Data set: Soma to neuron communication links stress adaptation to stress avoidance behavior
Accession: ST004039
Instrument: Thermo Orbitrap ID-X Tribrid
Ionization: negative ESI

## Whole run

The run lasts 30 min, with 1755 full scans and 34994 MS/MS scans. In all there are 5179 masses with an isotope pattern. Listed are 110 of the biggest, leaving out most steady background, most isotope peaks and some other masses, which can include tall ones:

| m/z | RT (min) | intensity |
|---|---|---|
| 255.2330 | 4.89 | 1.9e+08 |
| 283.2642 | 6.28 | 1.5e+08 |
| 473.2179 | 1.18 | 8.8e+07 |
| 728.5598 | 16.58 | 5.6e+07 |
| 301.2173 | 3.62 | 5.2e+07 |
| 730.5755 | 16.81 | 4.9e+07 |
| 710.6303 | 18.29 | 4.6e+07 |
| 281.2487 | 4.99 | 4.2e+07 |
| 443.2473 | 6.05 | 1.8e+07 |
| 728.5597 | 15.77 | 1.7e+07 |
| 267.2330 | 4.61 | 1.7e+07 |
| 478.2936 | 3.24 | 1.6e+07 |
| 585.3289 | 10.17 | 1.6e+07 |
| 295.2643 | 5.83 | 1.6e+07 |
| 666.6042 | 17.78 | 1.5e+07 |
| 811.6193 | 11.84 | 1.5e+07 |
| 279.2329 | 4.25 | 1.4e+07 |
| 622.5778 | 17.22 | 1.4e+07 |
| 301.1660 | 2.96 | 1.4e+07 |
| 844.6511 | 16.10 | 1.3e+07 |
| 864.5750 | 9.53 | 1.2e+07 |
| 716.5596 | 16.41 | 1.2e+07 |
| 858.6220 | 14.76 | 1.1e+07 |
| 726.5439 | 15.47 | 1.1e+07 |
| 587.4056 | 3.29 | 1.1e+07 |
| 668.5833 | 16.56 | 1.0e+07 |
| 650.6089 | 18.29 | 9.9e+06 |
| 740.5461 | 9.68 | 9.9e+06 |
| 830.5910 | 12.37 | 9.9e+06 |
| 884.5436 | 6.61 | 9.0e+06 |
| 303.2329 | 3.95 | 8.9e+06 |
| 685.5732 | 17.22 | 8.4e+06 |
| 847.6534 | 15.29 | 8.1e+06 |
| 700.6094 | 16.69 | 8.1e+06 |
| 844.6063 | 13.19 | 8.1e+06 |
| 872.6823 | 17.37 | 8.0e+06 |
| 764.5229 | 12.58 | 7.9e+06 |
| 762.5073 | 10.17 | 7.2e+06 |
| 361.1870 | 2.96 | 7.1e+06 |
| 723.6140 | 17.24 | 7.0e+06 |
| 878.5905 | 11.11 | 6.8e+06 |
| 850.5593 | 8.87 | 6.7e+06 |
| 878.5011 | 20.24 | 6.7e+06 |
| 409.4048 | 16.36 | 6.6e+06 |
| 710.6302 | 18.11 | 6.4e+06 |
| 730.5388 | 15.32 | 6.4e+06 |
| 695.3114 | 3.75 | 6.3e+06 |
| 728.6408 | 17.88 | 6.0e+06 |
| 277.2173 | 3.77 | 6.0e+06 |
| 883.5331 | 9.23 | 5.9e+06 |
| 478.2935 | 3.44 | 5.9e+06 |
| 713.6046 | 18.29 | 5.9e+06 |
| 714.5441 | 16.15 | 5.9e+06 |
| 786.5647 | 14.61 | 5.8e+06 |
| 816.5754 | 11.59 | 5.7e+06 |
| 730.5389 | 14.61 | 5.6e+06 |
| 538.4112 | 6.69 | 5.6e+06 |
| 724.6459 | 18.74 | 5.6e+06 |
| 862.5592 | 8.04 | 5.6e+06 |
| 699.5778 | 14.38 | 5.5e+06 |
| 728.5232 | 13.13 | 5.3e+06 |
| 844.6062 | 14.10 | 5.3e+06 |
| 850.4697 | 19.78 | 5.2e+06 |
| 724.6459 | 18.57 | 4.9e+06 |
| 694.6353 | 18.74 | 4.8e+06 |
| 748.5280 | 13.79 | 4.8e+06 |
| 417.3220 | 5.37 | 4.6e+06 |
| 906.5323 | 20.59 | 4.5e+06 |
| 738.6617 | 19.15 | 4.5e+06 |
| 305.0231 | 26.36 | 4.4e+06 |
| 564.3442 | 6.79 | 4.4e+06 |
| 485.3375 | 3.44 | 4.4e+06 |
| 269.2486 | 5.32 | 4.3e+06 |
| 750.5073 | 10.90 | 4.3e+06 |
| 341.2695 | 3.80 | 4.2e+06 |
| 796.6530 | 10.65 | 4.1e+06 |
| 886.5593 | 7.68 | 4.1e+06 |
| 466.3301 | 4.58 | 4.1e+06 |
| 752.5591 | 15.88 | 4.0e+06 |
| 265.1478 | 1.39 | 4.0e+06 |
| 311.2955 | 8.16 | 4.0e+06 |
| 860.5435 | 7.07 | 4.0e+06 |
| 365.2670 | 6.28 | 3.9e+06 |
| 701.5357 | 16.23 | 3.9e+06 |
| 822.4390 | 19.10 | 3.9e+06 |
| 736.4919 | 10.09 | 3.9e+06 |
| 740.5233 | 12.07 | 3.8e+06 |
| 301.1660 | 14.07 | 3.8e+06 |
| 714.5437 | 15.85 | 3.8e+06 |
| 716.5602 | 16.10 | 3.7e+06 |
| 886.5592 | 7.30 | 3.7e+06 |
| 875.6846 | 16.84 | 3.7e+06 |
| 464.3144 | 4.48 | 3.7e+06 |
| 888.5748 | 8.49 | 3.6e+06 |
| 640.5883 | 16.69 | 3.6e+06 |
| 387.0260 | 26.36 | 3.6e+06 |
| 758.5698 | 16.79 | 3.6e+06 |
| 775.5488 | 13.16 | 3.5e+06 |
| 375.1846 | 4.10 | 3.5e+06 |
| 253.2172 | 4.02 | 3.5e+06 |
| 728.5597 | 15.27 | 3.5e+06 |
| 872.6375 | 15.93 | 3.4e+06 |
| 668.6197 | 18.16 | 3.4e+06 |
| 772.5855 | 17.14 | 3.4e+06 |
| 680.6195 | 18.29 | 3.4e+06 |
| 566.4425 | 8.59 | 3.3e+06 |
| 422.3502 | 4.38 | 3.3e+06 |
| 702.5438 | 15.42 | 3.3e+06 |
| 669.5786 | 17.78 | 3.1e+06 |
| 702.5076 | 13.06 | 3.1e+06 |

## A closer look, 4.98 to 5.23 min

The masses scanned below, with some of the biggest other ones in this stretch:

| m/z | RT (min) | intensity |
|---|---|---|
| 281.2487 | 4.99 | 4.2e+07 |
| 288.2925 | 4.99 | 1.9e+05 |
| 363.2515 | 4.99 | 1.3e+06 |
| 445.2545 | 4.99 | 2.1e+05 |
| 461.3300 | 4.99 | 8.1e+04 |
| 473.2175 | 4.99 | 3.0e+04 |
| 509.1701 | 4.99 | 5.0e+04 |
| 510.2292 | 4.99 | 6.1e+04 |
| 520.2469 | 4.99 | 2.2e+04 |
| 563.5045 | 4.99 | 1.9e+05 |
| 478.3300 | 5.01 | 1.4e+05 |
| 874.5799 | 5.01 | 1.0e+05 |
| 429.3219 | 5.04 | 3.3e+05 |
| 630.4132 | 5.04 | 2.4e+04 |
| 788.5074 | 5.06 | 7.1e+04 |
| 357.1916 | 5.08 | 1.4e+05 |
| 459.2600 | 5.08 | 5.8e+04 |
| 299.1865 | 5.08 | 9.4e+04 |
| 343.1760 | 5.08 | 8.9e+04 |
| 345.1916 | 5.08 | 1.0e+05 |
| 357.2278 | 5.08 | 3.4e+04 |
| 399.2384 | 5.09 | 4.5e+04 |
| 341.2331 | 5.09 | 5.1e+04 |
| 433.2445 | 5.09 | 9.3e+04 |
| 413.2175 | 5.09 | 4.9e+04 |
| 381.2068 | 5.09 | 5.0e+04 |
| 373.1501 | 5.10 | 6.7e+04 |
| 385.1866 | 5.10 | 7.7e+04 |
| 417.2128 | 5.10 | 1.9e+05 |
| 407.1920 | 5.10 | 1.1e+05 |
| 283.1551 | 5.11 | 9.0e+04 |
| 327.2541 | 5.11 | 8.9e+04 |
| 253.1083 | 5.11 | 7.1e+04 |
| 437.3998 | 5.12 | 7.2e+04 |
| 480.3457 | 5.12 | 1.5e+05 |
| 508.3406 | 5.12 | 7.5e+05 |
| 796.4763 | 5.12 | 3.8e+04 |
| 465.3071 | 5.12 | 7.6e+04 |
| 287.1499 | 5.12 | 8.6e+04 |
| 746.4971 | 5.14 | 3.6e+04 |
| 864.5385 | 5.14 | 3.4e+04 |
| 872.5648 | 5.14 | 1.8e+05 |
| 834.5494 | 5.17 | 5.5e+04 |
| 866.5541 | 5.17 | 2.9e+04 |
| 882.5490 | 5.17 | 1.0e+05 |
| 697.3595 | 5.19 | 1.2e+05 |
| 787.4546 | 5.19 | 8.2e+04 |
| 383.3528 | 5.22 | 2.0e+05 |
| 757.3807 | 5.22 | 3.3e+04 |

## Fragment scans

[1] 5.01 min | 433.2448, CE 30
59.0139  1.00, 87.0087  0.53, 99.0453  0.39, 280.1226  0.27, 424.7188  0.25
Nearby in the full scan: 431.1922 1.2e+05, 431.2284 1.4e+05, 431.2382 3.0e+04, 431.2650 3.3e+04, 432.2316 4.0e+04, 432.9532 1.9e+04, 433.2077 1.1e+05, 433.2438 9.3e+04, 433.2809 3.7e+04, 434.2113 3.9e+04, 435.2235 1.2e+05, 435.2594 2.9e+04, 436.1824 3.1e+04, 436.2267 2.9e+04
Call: Best ion formula, uncertain: C21H37O9-. A better scan would help confirm this. (p = 0.84) The spectrum may be mixed.
Peak formulas, by exact mass: 59.0139: C2H3O2-; 87.0087: C3H3O3-; 99.0453: C5H7O2-

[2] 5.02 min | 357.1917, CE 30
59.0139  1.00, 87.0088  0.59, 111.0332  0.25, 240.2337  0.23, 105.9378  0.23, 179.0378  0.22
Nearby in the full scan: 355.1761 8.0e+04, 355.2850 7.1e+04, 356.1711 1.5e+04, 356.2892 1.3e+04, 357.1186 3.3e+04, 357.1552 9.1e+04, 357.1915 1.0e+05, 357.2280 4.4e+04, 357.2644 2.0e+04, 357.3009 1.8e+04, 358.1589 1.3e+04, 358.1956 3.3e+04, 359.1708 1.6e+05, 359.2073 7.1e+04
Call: Best ion formula, uncertain: C18H29O7-. (p = 0.65) The spectrum may be mixed.
Peak formulas, by exact mass: 59.0139: C2H3O2-; 87.0088: C3H3O3-

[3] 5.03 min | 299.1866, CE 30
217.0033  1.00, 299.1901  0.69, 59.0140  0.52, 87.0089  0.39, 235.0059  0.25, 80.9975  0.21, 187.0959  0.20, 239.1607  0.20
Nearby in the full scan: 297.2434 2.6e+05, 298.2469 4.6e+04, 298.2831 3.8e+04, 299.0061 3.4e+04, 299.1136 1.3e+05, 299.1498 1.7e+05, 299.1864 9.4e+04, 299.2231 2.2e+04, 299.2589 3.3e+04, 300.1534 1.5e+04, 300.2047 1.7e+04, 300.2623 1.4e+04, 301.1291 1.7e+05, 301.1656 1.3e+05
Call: No confident formula. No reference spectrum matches. The spectrum may be mixed.

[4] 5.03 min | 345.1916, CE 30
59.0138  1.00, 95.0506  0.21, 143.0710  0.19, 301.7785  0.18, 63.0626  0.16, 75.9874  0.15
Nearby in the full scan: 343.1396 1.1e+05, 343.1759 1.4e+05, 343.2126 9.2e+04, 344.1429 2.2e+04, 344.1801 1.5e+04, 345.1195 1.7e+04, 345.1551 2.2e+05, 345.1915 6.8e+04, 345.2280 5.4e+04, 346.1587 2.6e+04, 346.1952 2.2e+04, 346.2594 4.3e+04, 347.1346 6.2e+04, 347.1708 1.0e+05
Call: Best ion formula, uncertain: C17H29O7-. (p = 0.65) The spectrum may be mixed.
Peak formulas, by exact mass: 59.0138: C2H3O2-; 95.0506: C6H7O-; 143.0710: C7H11O3-

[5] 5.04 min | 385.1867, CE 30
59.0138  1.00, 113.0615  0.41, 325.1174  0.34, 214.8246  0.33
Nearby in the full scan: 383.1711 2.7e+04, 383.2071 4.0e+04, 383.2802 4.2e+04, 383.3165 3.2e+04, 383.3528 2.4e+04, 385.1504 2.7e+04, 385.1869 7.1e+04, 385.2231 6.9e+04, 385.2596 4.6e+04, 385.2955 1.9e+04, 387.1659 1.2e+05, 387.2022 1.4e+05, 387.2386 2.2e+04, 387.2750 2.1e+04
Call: Best ion formula, uncertain: C19H29O8-. (p = 0.66) The spectrum may be mixed.
Peak formulas, by exact mass: 59.0138: C2H3O2-; 113.0615: C6H9O2-

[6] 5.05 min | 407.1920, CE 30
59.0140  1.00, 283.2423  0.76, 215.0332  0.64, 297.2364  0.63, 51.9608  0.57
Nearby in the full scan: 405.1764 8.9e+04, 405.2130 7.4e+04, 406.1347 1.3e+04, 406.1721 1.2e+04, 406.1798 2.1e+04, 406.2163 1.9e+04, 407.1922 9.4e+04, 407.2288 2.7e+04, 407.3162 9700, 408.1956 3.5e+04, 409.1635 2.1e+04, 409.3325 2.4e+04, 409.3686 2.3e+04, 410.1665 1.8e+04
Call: Best ion formula, uncertain: C18H31O10-. A better scan would help confirm this. Some main peaks are unassigned, so the spectrum may be mixed.

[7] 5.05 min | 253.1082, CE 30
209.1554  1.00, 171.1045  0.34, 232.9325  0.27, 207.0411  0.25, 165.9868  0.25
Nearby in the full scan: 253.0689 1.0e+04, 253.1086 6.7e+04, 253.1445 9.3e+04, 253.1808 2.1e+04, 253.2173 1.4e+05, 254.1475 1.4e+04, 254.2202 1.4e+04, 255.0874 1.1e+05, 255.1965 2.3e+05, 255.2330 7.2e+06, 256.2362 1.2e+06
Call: Best ion formula, uncertain: C13H17O5-. Another ion of the same compound would help confirm this. The spectrum may be mixed.

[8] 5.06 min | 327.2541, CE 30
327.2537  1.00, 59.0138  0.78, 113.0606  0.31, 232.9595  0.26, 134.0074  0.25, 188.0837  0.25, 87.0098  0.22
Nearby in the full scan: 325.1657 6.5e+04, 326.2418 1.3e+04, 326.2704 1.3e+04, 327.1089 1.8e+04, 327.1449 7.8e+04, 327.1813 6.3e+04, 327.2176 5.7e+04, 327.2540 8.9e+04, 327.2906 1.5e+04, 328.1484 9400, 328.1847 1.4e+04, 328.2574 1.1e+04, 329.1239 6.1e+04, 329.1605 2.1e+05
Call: Composition C19H35O4-; not identified further. A better scan would help confirm this. (p = 0.97) The spectrum may be mixed.
Peak formulas, by exact mass: 59.0138: C2H3O2-; 87.0098: C3H3O3-; 113.0606: C6H9O2-; 327.2537: precursor

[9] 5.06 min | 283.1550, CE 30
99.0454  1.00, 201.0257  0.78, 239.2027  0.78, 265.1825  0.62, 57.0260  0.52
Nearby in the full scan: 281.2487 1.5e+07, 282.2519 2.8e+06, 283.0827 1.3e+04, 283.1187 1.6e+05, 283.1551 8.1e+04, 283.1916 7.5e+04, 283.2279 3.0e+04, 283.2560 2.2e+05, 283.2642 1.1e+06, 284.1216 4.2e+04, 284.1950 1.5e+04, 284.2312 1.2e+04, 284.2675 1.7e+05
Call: Composition C15H23O5-; not identified further. A better scan would help confirm this. The spectrum may be mixed.

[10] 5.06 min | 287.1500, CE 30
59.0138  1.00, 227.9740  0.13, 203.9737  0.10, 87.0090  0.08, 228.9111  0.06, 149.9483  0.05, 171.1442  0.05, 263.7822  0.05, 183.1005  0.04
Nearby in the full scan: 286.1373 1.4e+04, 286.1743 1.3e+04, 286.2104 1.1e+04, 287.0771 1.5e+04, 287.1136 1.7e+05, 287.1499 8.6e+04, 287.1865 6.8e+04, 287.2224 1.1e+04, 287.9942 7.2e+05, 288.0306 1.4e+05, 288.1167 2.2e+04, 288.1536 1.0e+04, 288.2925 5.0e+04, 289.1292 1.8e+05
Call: Best ion formula, uncertain: C14H23O6-. (p = 0.57) The spectrum may be mixed.
Peak formulas, by exact mass: 59.0138: C2H3O2-; 87.0090: C3H3O3-

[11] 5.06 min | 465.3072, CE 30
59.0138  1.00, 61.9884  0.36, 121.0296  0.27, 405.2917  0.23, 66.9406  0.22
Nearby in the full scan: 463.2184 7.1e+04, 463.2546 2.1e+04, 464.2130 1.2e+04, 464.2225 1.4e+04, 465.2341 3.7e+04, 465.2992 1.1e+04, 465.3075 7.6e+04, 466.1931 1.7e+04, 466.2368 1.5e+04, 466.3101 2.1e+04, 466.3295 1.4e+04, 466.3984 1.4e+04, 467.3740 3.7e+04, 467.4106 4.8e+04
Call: Tentative formulas, best first: C24H41N4O5-, score 0.13. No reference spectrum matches.

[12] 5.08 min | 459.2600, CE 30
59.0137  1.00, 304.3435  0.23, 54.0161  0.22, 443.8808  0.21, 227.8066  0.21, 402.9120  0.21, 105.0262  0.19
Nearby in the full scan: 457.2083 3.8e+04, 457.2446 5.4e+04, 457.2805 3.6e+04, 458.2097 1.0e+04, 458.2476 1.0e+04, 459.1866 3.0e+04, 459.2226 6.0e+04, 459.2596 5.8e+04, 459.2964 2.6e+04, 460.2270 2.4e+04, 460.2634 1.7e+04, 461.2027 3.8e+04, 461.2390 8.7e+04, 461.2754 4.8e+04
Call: Best ion formula, uncertain: C23H39O9-. A better scan would help confirm this. Some main peaks are unassigned, so the spectrum may be mixed. The spectrum may be mixed.

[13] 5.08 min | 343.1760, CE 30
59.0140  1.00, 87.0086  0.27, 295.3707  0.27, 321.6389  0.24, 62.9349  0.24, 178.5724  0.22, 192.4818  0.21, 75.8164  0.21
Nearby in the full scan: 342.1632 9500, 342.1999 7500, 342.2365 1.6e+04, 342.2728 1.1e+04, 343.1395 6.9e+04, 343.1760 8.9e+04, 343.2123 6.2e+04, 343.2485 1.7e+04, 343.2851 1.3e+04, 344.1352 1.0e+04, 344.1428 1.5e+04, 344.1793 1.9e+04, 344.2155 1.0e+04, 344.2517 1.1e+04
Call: Composition C17H27O7-; not identified further. Some main peaks are unassigned, so the spectrum may be mixed. The spectrum may be mixed.

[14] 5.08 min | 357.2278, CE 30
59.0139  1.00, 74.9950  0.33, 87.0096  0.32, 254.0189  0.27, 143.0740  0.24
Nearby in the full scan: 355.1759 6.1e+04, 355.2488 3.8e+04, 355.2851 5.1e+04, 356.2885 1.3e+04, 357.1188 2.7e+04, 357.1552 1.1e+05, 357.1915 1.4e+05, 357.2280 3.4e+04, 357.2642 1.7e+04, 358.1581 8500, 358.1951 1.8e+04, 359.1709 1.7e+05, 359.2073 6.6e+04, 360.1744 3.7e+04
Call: Composition C19H33O6-; not identified further. (p = 0.90).
Peak formulas, by exact mass: 59.0139: C2H3O2-; 87.0096: C3H3O3-

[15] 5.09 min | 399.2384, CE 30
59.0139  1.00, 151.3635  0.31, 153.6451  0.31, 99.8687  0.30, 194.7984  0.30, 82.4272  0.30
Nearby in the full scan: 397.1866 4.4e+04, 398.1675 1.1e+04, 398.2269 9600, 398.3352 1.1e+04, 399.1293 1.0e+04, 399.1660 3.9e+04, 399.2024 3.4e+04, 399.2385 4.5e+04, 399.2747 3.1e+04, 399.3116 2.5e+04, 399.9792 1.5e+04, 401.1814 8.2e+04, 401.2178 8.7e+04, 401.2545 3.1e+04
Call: Composition C21H35O7-; not identified further. Some main peaks are unassigned, so the spectrum may be mixed. The spectrum may be mixed.

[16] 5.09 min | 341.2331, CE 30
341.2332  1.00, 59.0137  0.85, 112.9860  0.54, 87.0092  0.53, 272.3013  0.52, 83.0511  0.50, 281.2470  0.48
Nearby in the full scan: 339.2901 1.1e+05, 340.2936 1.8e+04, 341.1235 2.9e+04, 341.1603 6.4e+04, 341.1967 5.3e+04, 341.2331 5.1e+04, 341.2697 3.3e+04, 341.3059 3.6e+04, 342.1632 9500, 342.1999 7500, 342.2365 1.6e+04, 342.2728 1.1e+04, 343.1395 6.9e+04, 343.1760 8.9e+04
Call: Best ion formula, uncertain: C19H33O5-. (p = 0.63) The spectrum may be mixed.
Peak formulas, by exact mass: 59.0137: C2H3O2-; 83.0511: C5H7O-; 87.0092: C3H3O3-; 341.2332: precursor

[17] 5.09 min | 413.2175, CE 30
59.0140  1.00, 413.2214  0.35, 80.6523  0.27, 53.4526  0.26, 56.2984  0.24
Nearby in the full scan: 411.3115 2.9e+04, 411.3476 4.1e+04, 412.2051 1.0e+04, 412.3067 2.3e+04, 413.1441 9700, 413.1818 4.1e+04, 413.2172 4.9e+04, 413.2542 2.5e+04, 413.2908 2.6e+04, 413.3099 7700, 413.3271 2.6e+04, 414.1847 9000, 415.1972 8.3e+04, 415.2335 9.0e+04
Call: Best ion formula, uncertain: C21H33O8-. A better scan would help confirm this. (p = 0.81) The spectrum may be mixed.
Peak formulas, by exact mass: 59.0140: C2H3O2-; 413.2214: precursor

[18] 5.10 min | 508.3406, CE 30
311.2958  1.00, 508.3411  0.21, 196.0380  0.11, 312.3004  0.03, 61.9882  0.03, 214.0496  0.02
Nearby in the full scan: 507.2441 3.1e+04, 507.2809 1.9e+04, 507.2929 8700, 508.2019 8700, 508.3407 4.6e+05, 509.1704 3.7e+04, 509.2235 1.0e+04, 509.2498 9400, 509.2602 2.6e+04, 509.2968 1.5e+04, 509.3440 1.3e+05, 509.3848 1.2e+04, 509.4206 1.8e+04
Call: LPE 20:0, C25H52NO7P, [M-H]-; lysophosphatidylethanolamine by its class-specific fragments.
Peak formulas, by exact mass: 196.0380: C5H11NO5P-; 311.2958: C20H39O2-; 508.3411: precursor

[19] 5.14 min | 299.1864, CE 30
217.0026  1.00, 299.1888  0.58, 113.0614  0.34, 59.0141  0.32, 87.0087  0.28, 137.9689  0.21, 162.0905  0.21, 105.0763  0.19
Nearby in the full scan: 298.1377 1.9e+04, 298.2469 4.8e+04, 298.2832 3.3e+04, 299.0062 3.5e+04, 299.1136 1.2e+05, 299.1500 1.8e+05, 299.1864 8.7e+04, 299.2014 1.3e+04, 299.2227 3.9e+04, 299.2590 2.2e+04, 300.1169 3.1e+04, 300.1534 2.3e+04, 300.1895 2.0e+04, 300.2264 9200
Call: No confident formula. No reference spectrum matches. The spectrum may be mixed.

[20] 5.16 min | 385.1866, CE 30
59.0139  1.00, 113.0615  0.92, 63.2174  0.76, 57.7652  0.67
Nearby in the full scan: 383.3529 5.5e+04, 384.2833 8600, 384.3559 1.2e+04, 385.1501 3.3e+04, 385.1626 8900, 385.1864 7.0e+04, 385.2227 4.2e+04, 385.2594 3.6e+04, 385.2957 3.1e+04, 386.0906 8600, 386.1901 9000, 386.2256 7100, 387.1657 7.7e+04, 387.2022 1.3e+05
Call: Best ion formula, uncertain: C19H29O8-. A better scan would help confirm this. (p = 0.81) The spectrum may be mixed.
Peak formulas, by exact mass: 59.0139: C2H3O2-; 113.0615: C6H9O2-

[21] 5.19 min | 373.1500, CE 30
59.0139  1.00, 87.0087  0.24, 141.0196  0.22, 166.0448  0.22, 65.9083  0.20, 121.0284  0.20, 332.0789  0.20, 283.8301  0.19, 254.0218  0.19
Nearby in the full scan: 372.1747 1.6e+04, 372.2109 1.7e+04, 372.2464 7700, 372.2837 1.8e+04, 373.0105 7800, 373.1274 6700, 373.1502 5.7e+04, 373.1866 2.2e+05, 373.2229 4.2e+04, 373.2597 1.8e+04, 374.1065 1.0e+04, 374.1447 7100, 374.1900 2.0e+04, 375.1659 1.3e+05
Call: Best ion formula, uncertain: C17H25O9-. A better scan would help confirm this. (p = 0.88) The spectrum may be mixed.
Peak formulas, by exact mass: 59.0139: C2H3O2-; 87.0087: C3H3O3-; 141.0196: C6H5O4-

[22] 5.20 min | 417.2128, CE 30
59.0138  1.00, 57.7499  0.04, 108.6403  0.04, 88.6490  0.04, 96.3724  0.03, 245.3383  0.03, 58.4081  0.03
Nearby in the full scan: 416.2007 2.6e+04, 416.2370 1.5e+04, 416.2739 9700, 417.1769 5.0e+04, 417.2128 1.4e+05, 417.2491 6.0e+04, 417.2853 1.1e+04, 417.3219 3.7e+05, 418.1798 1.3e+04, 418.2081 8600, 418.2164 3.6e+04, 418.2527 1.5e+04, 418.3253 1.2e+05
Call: Best ion formula, uncertain: C20H33O9-. A better scan would help confirm this. (p = 0.89) The spectrum may be mixed.
Peak formulas, by exact mass: 59.0138: C2H3O2-

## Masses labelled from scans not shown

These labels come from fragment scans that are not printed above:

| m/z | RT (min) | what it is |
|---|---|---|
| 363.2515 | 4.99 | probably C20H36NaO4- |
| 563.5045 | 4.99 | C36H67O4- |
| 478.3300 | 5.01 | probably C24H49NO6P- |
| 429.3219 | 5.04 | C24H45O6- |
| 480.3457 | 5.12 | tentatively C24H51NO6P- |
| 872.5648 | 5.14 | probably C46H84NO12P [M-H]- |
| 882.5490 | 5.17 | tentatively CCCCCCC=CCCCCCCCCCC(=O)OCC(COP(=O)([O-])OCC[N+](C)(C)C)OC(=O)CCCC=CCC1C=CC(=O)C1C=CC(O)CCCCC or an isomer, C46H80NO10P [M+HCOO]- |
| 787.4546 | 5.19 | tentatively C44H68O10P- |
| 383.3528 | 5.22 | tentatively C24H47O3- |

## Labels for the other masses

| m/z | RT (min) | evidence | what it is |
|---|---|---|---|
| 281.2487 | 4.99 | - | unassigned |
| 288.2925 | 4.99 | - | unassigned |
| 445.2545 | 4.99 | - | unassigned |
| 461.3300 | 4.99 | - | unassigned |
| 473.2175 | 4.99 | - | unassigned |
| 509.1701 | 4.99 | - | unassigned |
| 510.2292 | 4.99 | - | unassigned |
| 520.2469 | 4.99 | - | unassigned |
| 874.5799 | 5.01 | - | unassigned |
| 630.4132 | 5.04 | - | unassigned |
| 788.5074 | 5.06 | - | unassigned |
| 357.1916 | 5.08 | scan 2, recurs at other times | tentatively C18H29O7- (the spectrum may be mixed) (perhaps background, or a peak's tail) |
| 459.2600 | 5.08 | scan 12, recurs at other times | tentatively C23H39O9- (the spectrum may be mixed) (perhaps background, or a peak's tail) |
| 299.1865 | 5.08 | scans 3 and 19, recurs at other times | unassigned (perhaps background, or a peak's tail) |
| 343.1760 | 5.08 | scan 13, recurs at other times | probably C17H27O7- (the spectrum may be mixed) (perhaps background, or a peak's tail) |
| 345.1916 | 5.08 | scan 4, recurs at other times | tentatively C17H29O7- (the spectrum may be mixed) (perhaps background, or a peak's tail) |
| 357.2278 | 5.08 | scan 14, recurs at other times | C19H33O6- (perhaps background, or a peak's tail) |
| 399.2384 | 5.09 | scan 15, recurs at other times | probably C21H35O7- (the spectrum may be mixed) (perhaps background, or a peak's tail) |
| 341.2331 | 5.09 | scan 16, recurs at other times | tentatively C19H33O5- (the spectrum may be mixed) (perhaps background, or a peak's tail) |
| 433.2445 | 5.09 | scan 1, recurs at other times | tentatively C21H37O9- (the spectrum may be mixed) (perhaps background, or a peak's tail) |
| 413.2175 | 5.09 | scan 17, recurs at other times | tentatively C21H33O8- (the spectrum may be mixed) (perhaps background, or a peak's tail) |
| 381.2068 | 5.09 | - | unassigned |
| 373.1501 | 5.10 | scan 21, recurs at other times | tentatively C17H25O9- (the spectrum may be mixed) (perhaps background, or a peak's tail) |
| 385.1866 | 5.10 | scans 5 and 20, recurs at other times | tentatively C19H29O8- (the spectrum may be mixed) (perhaps background, or a peak's tail) |
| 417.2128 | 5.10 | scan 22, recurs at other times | tentatively C20H33O9- (the spectrum may be mixed) (perhaps background, or a peak's tail) |
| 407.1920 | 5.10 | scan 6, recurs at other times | tentatively C18H31O10- (the spectrum may be mixed) (perhaps background, or a peak's tail) |
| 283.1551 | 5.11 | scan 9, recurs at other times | probably C15H23O5- (the spectrum may be mixed) (perhaps background, or a peak's tail) |
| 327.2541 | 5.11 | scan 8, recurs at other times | probably C19H35O4- (the spectrum may be mixed) (perhaps background, or a peak's tail) |
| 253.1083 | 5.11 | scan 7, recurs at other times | tentatively C13H17O5- (the spectrum may be mixed) (perhaps background, or a peak's tail) |
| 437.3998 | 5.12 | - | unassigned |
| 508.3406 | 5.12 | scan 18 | LPE 20:0, C25H52NO7P [M-H]- |
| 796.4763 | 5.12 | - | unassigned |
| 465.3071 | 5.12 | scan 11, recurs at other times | unassigned (perhaps background, or a peak's tail) |
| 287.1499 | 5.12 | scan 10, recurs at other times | tentatively C14H23O6- (the spectrum may be mixed) (perhaps background, or a peak's tail) |
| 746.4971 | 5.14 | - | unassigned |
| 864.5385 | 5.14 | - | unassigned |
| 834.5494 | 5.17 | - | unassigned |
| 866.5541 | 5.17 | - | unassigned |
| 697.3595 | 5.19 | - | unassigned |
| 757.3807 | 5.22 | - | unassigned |